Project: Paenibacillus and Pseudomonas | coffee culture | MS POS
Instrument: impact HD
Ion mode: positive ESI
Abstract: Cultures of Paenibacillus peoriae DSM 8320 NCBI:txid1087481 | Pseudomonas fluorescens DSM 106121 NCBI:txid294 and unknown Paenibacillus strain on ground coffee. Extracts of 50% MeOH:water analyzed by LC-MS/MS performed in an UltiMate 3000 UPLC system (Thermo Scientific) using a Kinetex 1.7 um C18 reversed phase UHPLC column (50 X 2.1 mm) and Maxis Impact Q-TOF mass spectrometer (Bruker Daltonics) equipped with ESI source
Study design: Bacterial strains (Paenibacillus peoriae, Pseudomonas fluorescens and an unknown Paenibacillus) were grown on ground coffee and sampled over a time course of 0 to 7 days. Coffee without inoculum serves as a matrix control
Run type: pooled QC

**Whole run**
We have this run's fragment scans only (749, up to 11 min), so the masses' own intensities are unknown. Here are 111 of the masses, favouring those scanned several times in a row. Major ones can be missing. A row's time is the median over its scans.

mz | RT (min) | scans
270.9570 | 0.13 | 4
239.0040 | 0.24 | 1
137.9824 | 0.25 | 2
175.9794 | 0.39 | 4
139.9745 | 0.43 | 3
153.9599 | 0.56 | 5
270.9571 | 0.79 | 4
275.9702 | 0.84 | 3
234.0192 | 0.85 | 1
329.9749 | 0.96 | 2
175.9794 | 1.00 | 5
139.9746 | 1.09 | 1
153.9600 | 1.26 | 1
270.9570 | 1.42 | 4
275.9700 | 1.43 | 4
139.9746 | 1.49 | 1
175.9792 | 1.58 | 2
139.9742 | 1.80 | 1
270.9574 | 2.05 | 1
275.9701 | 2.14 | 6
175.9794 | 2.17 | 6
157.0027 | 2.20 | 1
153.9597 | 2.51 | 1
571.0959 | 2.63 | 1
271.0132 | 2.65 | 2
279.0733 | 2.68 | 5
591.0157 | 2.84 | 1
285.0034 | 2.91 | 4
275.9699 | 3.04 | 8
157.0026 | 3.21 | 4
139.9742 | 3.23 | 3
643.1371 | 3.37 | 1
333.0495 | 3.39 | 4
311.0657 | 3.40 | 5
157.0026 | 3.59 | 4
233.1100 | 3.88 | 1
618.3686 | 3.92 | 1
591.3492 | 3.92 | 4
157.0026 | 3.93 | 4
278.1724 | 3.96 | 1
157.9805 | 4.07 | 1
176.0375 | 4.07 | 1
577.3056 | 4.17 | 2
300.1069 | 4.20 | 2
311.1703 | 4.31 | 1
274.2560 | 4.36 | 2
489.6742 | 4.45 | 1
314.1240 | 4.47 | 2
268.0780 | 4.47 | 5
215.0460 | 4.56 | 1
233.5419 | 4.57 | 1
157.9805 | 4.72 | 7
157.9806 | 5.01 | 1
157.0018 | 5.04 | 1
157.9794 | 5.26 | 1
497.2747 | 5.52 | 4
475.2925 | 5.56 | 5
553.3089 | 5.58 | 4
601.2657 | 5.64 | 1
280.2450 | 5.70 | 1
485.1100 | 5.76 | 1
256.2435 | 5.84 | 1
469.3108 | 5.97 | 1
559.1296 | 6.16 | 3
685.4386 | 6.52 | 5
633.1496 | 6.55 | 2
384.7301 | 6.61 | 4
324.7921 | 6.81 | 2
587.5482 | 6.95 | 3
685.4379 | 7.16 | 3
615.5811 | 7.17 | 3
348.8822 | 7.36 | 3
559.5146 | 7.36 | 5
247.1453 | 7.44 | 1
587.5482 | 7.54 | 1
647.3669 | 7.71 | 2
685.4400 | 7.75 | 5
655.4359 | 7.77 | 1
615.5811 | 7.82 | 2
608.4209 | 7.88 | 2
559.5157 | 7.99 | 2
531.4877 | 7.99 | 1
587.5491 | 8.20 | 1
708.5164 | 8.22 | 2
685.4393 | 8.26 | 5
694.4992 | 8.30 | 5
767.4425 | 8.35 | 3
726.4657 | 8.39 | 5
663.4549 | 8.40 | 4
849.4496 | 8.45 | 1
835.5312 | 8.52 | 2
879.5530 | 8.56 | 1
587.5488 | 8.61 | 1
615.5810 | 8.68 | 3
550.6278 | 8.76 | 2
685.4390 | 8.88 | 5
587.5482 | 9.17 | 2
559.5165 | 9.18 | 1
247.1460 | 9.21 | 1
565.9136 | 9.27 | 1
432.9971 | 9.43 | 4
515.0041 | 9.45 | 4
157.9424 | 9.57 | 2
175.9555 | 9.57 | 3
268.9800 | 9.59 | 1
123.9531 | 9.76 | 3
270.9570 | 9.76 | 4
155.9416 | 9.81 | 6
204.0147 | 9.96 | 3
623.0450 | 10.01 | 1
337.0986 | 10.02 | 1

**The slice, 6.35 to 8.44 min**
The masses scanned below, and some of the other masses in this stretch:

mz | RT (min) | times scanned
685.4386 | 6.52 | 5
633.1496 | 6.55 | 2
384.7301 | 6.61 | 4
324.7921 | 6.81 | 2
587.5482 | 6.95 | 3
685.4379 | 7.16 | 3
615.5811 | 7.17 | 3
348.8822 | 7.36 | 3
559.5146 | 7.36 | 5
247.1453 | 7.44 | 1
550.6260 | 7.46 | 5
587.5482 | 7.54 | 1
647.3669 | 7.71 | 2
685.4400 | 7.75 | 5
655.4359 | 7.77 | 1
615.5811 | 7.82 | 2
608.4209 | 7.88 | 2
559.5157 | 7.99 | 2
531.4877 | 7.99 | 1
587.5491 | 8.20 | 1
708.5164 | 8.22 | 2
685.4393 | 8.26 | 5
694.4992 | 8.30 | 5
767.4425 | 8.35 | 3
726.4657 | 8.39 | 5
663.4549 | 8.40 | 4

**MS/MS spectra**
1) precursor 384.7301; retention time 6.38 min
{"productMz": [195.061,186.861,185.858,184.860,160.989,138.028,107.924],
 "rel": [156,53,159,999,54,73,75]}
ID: Reads as inorganic or metal-containing ion.

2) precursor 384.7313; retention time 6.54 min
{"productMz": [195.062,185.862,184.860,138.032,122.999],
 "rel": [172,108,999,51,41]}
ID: Reads as inorganic or metal-containing ion. This scan alone may not settle the call.

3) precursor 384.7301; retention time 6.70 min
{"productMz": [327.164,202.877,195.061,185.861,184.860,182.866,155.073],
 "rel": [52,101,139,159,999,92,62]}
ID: Reads as inorganic or metal-containing ion.

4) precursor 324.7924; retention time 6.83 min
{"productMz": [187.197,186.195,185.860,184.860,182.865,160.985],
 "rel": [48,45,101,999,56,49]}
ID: Reads as inorganic or metal-containing ion.

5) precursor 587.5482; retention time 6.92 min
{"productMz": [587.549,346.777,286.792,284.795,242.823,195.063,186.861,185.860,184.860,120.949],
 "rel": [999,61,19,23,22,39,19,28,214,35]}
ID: Reads as inorganic or metal-containing ion.

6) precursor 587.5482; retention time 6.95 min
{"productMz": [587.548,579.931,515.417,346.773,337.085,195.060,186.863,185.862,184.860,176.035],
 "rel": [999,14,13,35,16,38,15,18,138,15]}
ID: Reads as inorganic or metal-containing ion. This scan alone may not settle the call.

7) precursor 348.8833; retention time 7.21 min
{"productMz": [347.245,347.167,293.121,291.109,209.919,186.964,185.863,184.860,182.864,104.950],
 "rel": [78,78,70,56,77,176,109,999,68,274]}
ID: Reads as inorganic or metal-containing ion.

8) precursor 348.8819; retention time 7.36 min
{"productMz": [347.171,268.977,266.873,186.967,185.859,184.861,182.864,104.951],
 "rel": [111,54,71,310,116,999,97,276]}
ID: Reads as inorganic or metal-containing ion.

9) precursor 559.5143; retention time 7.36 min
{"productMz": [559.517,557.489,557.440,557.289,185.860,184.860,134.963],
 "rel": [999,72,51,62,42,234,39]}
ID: Reads as inorganic or metal-containing ion. This scan alone may not settle the call.

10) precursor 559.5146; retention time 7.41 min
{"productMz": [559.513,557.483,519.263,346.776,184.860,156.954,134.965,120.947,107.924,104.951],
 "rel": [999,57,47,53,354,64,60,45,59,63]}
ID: Reads as inorganic or metal-containing ion. This scan alone may not settle the call.

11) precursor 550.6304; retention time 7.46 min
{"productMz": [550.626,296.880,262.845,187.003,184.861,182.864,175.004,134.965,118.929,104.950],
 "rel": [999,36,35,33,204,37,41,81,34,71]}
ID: Tentative composition C38H80N+.

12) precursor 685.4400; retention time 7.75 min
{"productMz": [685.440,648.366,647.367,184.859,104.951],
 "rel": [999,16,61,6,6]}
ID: Tentative composition C42H63NaO4P+. Another ion of the same compound would help confirm this.

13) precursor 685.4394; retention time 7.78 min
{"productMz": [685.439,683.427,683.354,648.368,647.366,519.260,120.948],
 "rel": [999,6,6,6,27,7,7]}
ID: Tentative composition C42H63NaO4P+. Another ion of the same compound would help confirm this.

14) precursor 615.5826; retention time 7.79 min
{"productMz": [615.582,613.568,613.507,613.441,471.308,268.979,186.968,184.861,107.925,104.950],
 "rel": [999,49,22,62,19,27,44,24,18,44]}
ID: Reads as inorganic or metal-containing ion. This scan alone may not settle the call.

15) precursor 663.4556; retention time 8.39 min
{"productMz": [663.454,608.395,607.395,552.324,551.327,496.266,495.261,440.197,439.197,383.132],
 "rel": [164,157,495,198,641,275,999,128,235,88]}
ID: Tentative composition C42H64O4P+. Another ion of the same compound would help confirm this. Some main peaks are unassigned, so the spectrum may be mixed.

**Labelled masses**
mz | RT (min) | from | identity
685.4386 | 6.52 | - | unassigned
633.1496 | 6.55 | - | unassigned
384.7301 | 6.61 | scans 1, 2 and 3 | probably an inorganic or metal-containing ion
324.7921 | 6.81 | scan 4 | probably an inorganic or metal-containing ion
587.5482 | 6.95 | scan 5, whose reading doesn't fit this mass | unassigned
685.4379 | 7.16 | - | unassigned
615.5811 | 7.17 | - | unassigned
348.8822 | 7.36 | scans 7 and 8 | probably an inorganic or metal-containing ion
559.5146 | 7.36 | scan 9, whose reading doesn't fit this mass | unassigned
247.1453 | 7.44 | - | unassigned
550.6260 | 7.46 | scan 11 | tentatively C38H80N+
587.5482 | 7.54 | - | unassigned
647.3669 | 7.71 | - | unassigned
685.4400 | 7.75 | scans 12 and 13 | tentatively C42H63NaO4P+
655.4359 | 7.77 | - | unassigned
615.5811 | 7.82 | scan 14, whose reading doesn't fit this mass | unassigned
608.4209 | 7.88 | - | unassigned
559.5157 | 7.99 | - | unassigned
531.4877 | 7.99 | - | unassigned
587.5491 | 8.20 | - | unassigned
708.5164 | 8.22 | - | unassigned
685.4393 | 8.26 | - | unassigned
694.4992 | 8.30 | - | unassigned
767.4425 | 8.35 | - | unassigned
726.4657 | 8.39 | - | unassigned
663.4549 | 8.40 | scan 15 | tentatively C42H64O4P+ (the spectrum may be mixed)